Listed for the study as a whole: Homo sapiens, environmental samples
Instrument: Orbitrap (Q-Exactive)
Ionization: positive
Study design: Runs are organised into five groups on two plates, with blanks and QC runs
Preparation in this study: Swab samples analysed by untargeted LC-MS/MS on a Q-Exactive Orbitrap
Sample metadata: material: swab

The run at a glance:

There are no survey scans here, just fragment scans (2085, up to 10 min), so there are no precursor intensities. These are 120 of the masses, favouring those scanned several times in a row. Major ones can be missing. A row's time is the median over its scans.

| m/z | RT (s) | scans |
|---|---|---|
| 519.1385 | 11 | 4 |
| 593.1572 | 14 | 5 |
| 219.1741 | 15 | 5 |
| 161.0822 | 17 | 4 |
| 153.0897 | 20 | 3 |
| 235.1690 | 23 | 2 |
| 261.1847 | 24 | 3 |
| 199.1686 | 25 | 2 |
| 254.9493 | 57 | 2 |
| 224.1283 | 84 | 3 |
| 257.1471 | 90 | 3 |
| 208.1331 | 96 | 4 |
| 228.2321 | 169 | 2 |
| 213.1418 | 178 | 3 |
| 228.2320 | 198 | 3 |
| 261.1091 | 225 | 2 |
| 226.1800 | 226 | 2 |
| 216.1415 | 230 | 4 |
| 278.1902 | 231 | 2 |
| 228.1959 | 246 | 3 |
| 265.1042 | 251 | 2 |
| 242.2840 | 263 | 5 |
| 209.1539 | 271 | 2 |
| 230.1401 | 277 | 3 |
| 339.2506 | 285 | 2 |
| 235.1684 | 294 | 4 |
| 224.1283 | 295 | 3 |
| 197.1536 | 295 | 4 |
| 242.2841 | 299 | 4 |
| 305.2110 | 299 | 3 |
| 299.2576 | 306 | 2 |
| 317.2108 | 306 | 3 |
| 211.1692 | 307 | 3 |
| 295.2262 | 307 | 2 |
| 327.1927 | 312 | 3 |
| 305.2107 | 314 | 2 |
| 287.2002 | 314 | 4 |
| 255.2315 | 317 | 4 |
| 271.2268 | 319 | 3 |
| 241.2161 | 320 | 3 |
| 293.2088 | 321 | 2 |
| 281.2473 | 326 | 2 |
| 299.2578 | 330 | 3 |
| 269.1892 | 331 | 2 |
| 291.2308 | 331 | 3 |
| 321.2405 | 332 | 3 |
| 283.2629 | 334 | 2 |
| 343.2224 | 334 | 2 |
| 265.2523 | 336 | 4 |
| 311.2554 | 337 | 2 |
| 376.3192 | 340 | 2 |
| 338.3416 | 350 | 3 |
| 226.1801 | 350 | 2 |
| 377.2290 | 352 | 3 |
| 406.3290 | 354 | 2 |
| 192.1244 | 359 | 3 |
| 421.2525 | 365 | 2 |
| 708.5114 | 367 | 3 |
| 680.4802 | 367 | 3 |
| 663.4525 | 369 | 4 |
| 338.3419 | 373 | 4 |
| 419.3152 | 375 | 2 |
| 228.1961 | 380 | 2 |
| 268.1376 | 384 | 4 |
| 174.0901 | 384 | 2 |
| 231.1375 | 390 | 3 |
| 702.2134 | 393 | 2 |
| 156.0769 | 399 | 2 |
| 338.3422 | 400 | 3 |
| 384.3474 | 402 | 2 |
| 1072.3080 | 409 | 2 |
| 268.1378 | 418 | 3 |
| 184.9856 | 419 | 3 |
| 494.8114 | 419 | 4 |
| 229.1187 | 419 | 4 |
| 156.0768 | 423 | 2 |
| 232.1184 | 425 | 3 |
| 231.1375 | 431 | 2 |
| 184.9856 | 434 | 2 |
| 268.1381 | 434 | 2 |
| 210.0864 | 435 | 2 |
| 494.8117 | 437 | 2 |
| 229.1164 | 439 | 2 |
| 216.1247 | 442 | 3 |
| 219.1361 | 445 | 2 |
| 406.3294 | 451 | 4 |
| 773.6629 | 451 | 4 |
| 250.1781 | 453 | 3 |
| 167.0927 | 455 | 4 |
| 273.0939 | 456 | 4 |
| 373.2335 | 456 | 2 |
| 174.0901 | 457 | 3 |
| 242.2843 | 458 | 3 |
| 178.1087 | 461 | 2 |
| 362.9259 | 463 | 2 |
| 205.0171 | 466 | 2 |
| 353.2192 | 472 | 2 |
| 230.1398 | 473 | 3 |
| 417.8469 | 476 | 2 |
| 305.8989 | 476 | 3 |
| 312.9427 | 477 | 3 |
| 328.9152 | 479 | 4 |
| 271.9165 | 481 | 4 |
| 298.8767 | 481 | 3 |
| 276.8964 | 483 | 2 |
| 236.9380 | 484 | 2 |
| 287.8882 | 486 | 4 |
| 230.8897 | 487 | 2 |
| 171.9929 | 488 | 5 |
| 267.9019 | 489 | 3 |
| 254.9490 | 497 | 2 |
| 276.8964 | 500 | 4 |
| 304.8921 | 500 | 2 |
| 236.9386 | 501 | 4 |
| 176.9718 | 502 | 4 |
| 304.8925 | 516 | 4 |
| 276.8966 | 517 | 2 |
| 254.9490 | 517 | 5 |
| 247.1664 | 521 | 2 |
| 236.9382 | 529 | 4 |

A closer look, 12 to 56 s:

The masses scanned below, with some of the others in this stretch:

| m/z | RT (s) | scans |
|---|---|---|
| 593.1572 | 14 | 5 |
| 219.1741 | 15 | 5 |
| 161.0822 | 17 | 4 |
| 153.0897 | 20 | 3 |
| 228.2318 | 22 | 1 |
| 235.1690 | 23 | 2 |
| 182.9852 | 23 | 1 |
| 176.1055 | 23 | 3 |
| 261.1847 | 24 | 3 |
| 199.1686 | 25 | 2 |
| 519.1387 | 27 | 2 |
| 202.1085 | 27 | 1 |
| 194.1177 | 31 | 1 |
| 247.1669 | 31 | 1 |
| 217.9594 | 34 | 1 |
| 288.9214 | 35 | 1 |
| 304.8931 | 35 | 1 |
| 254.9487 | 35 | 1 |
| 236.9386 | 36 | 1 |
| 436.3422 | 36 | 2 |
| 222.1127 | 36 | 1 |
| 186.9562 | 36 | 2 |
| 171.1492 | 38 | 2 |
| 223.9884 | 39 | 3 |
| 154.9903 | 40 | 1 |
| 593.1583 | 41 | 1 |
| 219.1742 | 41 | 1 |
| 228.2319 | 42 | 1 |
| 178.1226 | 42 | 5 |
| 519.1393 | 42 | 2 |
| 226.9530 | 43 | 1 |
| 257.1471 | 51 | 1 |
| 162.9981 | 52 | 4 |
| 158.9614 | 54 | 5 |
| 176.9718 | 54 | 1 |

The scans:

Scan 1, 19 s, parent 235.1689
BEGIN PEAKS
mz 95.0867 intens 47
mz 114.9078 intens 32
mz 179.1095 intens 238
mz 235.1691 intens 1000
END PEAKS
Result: Ion C15H23O2+, likely [M+H]+ of C15H22O2; structure open.

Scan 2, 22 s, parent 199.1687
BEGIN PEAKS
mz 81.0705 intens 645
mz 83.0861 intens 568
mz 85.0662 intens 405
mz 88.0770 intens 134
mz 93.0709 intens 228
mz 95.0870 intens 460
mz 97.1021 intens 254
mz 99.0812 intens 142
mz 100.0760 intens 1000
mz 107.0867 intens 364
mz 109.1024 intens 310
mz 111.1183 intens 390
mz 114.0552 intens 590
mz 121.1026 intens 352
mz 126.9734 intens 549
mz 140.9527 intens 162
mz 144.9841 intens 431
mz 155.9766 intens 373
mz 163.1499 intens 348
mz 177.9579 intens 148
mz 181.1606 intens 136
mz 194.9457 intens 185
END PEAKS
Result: Ion formula C12H23O2+; adduct and structure open.

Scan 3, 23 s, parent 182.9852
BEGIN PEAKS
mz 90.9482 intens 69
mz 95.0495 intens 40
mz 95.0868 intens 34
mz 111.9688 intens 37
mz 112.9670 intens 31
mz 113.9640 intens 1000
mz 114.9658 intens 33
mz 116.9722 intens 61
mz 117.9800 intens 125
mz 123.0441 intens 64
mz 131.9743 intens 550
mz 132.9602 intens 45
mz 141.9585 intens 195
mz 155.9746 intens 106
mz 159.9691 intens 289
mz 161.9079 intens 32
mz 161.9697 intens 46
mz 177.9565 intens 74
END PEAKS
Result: Reads as inorganic or metal-containing ion.

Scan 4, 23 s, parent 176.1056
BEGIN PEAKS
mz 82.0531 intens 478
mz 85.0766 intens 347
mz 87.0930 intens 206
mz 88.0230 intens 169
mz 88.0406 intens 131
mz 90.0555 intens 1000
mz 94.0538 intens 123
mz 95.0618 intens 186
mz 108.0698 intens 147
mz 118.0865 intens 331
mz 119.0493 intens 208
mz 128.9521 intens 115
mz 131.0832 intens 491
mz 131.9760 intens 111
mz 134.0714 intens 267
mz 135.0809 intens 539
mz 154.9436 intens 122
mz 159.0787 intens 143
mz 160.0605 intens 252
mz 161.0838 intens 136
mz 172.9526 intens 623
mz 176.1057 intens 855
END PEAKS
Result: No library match. No formula scored well. Losses from the precursor: NH3 to 159.0787. Fragments with one fitting formula: 135.0809 C9H11O+, 134.0714 C7H8N3+.

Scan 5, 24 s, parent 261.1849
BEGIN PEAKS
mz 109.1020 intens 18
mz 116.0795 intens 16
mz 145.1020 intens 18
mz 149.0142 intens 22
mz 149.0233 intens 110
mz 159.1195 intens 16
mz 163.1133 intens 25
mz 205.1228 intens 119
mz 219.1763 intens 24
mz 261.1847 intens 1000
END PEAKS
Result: Ion formula probably C17H25O2+. A better scan would help confirm this.

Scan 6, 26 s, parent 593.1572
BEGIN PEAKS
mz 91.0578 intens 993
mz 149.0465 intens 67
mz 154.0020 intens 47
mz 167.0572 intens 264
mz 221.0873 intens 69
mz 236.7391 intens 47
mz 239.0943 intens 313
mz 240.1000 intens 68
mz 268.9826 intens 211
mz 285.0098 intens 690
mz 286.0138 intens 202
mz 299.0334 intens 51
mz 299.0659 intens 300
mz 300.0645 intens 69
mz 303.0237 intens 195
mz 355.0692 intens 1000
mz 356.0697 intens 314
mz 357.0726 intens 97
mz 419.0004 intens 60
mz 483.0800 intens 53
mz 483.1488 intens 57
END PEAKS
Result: Reads as siloxane background ion.

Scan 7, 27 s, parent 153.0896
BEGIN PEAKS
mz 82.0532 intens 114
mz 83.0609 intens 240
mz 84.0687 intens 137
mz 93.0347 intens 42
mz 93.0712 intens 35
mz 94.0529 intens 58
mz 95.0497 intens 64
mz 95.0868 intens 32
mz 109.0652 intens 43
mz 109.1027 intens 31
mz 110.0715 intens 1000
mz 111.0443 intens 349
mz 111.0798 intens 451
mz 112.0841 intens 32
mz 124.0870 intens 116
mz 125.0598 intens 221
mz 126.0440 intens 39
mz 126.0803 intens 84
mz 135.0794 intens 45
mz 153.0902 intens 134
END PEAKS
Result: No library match. No formula scored well. Losses from the precursor: C2H4 to 125.0598, C2H2O to 111.0798. Fragments with one fitting formula: 125.0598 C7H9O2+, 124.0870 C6H10N3+, 111.0443 C6H7O2+, 110.0715 C5H8N3+, 95.0497 C6H7O+, 83.0609 C4H7N2+.

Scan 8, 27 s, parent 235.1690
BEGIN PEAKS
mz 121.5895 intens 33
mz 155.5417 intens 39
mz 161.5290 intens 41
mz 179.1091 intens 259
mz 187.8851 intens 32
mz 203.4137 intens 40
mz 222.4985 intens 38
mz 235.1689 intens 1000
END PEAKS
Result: Ion formula C15H23O2+; adduct and structure open. A better scan would help confirm this.

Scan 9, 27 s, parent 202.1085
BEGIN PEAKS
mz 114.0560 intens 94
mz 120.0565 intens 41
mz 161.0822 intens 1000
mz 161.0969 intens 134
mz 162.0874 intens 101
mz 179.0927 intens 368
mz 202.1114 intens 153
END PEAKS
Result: Ion formula C10H12N5+; adduct and structure open. A better scan would help confirm this.
Peak assignments: 202.1114: C10H12N5+ precursor | 161.0822: C8H9N4+ (C2H3N lost) | 120.0565: C6H6N3+ (C4H6N2 lost)

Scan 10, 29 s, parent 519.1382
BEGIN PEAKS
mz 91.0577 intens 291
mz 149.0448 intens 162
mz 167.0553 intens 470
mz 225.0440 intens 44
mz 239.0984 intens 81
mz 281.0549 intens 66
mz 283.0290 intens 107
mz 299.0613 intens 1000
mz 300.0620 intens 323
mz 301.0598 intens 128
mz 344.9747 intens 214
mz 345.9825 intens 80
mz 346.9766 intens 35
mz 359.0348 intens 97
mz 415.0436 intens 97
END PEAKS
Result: Reads as siloxane background ion.

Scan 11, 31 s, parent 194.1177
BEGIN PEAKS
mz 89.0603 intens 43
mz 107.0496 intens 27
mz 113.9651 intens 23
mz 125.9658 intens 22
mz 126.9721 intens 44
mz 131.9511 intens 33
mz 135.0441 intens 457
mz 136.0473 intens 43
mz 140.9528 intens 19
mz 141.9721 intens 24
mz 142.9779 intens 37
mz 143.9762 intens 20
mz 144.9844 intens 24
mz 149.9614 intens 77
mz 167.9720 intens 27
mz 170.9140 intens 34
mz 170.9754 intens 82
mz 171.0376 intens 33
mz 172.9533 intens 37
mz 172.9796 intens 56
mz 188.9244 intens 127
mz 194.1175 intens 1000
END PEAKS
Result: Ion formula probably C11H16NO2+.
Peak assignments: 194.1175: C11H16NO2+ precursor | 135.0441: C8H7O2+ (C3H9N lost) | 107.0496: C7H7O+ (C4H9NO lost)

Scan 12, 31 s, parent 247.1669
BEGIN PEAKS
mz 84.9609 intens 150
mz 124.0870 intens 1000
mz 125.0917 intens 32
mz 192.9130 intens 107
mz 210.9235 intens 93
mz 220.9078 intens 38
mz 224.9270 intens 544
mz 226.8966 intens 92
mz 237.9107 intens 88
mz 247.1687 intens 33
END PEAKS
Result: Ion formula probably C12H19N6+.
Peak assignments: 247.1687: C12H19N6+ precursor | 124.0870: C6H10N3+

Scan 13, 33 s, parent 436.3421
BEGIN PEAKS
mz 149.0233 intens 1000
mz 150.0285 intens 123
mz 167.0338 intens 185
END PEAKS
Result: Ion C26H46NO4+, likely [M+NH4]+ of C26H42O4; structure open. Class: Benzene and substituted derivatives.
Candidates for C26H42O4 [M+NH4]+, with the chance of each: Dinonyl phthalate, CCCCCCCCCOC(=O)c1ccccc1C(=O)OCCCCCCCCC 10% | dinonan-2-yl benzene-1,3-dicarboxylate, CCCCCCCC(C)OC(=O)c1cccc(C(=O)OC(C)CCCCCCC)c1 3% | Di(2,6-dimethyl-4-heptyl) phthalate, CC(C)CC(CC(C)C)OC(=O)c1ccccc1C(=O)OC(CC(C)C)CC(C)C 3% | something else 84%
Peak assignments: 167.0338: C8H7O4+ | 149.0233: C8H5O3+

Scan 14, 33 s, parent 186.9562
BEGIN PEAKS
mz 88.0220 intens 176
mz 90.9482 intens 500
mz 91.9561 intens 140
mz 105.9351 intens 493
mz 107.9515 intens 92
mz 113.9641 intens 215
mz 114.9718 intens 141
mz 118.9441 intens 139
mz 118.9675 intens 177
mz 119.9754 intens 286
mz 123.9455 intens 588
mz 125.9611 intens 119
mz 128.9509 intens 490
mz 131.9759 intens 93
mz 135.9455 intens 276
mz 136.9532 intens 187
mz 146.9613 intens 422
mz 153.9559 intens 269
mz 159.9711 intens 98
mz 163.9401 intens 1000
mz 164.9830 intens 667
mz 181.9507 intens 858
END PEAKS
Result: Reads as inorganic or metal-containing ion.

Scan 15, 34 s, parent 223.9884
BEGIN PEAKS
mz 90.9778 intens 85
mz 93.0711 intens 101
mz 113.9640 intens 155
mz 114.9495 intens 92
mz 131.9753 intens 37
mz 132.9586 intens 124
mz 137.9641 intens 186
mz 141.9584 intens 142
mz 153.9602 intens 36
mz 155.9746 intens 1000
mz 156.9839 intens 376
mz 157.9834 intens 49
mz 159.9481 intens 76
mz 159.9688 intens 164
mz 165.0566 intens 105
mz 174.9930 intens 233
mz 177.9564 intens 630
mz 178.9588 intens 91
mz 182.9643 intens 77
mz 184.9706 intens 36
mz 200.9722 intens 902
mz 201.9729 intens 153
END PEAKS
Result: Reads as inorganic or metal-containing ion.

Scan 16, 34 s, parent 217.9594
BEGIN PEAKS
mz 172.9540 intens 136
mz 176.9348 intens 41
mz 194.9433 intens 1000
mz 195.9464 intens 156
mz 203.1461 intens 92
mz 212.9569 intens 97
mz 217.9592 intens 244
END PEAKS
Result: Reads as inorganic or metal-containing ion.

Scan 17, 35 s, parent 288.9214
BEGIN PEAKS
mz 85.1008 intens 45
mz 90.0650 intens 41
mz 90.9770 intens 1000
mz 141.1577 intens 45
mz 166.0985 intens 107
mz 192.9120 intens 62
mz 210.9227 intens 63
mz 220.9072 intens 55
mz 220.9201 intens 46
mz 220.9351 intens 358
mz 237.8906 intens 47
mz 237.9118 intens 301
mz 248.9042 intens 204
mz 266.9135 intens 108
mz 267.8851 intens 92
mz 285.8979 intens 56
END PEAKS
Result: Reads as inorganic or metal-containing ion.

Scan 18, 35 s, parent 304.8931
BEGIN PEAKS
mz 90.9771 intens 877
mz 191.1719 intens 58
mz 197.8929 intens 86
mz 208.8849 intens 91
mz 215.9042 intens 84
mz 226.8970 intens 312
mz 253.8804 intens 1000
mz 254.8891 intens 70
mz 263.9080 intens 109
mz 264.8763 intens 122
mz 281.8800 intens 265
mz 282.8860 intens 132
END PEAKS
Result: Reads as inorganic or metal-containing ion.

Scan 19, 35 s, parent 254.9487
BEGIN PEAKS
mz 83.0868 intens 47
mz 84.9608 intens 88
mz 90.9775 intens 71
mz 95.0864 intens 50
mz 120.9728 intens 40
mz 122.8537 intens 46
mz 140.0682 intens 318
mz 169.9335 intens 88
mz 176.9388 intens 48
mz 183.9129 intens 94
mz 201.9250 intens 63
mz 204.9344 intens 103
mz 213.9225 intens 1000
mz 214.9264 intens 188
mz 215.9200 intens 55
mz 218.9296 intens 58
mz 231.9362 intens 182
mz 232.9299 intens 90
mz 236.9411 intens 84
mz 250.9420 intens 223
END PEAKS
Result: Reads as inorganic or metal-containing ion.

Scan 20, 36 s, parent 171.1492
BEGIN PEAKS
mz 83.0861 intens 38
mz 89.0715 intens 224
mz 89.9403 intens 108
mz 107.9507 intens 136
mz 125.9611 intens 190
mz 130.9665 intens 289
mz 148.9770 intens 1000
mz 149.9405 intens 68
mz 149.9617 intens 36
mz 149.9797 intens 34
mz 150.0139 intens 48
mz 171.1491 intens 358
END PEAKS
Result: Ion formula C9H19N2O+; adduct and structure open. A better scan would help confirm this. Much of the strong signal is not assigned to this ion.

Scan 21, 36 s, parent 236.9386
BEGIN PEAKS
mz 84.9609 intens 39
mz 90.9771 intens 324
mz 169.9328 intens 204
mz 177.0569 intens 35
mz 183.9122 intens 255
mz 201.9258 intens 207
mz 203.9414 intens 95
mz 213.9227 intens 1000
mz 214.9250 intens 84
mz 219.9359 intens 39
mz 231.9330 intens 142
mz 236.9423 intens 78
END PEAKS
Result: Reads as inorganic or metal-containing ion.

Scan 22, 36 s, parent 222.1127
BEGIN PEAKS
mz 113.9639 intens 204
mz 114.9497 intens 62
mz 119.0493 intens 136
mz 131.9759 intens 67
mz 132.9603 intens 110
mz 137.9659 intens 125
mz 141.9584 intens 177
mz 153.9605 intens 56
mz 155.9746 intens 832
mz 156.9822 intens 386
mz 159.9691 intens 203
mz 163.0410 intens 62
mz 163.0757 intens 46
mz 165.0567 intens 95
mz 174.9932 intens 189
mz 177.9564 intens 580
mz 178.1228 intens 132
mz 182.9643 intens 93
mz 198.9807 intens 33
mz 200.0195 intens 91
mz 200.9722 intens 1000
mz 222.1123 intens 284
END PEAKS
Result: Ion formula probably C12H16NO3+. A better scan would help confirm this. Much of the strong signal is not assigned to this ion.

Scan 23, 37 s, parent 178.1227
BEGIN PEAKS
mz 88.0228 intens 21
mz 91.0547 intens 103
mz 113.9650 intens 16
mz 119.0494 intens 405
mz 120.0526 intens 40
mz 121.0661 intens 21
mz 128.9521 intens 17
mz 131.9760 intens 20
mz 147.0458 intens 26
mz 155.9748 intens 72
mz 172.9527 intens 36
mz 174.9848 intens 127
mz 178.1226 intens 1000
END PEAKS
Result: Ion formula probably C11H16NO+.
Peak assignments: 178.1226: C11H16NO+ precursor | 121.0661: C8H9O+ (C3H7N lost) | 119.0494: C8H7O+ (C3H9N lost) | 91.0547: C7H7+ (C4H9NO lost)

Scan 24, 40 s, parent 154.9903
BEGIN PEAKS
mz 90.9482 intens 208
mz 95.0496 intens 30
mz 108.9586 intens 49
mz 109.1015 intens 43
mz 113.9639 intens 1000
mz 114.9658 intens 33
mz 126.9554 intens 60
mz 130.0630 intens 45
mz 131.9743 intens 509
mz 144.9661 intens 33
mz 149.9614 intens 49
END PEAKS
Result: Reads as inorganic or metal-containing ion.

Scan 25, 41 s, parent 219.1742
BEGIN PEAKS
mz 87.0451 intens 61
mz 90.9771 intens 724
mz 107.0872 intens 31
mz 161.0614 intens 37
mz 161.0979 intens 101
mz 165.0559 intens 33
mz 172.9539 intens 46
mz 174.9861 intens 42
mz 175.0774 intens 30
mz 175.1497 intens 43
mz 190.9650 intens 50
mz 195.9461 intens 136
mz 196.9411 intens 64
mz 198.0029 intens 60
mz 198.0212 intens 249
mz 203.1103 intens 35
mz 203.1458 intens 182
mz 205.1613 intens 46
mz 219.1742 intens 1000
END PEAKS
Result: Ion formula probably C15H23O+. A better scan would help confirm this. Much of the strong signal is not assigned to this ion.

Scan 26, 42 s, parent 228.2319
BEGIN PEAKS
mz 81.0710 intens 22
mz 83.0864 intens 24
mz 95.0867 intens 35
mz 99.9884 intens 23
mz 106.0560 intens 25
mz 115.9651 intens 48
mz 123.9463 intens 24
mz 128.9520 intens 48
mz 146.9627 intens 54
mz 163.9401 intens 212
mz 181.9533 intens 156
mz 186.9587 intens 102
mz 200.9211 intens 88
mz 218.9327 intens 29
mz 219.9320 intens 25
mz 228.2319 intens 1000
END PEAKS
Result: Reads as inorganic or metal-containing ion.

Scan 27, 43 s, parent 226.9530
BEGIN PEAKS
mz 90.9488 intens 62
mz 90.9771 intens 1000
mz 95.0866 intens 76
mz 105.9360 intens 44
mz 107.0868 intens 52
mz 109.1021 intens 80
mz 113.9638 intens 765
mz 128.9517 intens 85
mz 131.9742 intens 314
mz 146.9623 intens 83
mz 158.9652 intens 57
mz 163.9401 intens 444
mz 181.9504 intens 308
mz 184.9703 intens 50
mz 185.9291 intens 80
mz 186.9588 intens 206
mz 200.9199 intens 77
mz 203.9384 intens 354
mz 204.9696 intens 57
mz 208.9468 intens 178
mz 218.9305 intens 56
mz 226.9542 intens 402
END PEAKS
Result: Reads as salt cluster ion.

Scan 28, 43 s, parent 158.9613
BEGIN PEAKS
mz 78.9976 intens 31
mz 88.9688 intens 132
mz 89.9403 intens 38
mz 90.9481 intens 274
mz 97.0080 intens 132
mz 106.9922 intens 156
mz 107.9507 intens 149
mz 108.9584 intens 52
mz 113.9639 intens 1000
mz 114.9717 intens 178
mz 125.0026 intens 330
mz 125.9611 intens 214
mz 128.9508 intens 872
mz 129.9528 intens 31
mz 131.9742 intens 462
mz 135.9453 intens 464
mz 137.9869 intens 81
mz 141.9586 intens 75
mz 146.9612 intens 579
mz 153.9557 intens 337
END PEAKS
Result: Reads as salt cluster ion.

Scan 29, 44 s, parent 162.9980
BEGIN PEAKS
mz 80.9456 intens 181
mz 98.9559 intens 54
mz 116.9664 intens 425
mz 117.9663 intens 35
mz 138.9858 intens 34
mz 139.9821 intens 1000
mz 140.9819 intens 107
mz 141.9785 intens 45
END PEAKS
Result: Reads as inorganic or metal-containing ion.

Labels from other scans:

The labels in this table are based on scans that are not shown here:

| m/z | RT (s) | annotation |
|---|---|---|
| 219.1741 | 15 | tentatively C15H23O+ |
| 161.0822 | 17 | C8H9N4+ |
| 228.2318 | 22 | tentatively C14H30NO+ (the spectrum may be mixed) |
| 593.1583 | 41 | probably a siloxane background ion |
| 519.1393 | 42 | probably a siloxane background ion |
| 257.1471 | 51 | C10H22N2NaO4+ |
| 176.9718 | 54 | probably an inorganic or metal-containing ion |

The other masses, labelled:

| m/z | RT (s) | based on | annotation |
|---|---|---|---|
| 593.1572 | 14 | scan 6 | probably a siloxane background ion |
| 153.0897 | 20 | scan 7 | unlabelled |
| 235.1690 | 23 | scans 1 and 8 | probably C15H22O2 [M+H]+ |
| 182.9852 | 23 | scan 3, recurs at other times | probably an inorganic or metal-containing ion (perhaps background, or a peak's tail) |
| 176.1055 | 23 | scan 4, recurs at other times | unlabelled (perhaps background, or a peak's tail) |
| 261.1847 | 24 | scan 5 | tentatively C17H25O2+ |
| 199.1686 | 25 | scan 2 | probably C12H23O2+ |
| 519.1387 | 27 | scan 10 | probably a siloxane background ion |
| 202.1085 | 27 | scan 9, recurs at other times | probably C10H12N5+ (perhaps background, or a peak's tail) |
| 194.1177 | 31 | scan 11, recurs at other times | tentatively C11H16NO2+ (perhaps background, or a peak's tail) |
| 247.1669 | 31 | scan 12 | tentatively C12H19N6+ |
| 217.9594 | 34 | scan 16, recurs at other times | probably an inorganic or metal-containing ion (perhaps background, or a peak's tail) |
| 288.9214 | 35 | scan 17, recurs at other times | probably an inorganic or metal-containing ion (perhaps background, or a peak's tail) |
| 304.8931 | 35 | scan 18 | probably an inorganic or metal-containing ion |
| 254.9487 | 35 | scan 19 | probably an inorganic or metal-containing ion |
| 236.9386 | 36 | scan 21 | probably an inorganic or metal-containing ion |
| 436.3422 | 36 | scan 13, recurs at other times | probably C26H42O4 [M+NH4]+ (perhaps background, or a peak's tail) |
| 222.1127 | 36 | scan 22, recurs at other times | tentatively C12H16NO3+ (the spectrum may be mixed) (perhaps background, or a peak's tail) |
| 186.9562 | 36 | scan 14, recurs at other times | probably an inorganic or metal-containing ion (perhaps background, or a peak's tail) |
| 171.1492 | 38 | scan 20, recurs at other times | probably C9H19N2O+ (the spectrum may be mixed) (perhaps background, or a peak's tail) |
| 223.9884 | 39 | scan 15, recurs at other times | probably an inorganic or metal-containing ion (perhaps background, or a peak's tail) |
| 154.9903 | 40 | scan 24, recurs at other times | probably an inorganic or metal-containing ion (perhaps background, or a peak's tail) |
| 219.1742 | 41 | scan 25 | tentatively C15H23O+ (the spectrum may be mixed) |
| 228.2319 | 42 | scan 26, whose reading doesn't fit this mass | unlabelled |
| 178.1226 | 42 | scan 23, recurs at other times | tentatively C11H16NO+ (perhaps background, or a peak's tail) |
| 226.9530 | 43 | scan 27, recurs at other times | probably a salt cluster ion (perhaps background, or a peak's tail) |
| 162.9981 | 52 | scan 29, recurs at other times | probably an inorganic or metal-containing ion (perhaps background, or a peak's tail) |
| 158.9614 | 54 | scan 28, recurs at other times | probably a salt cluster ion (perhaps background, or a peak's tail) |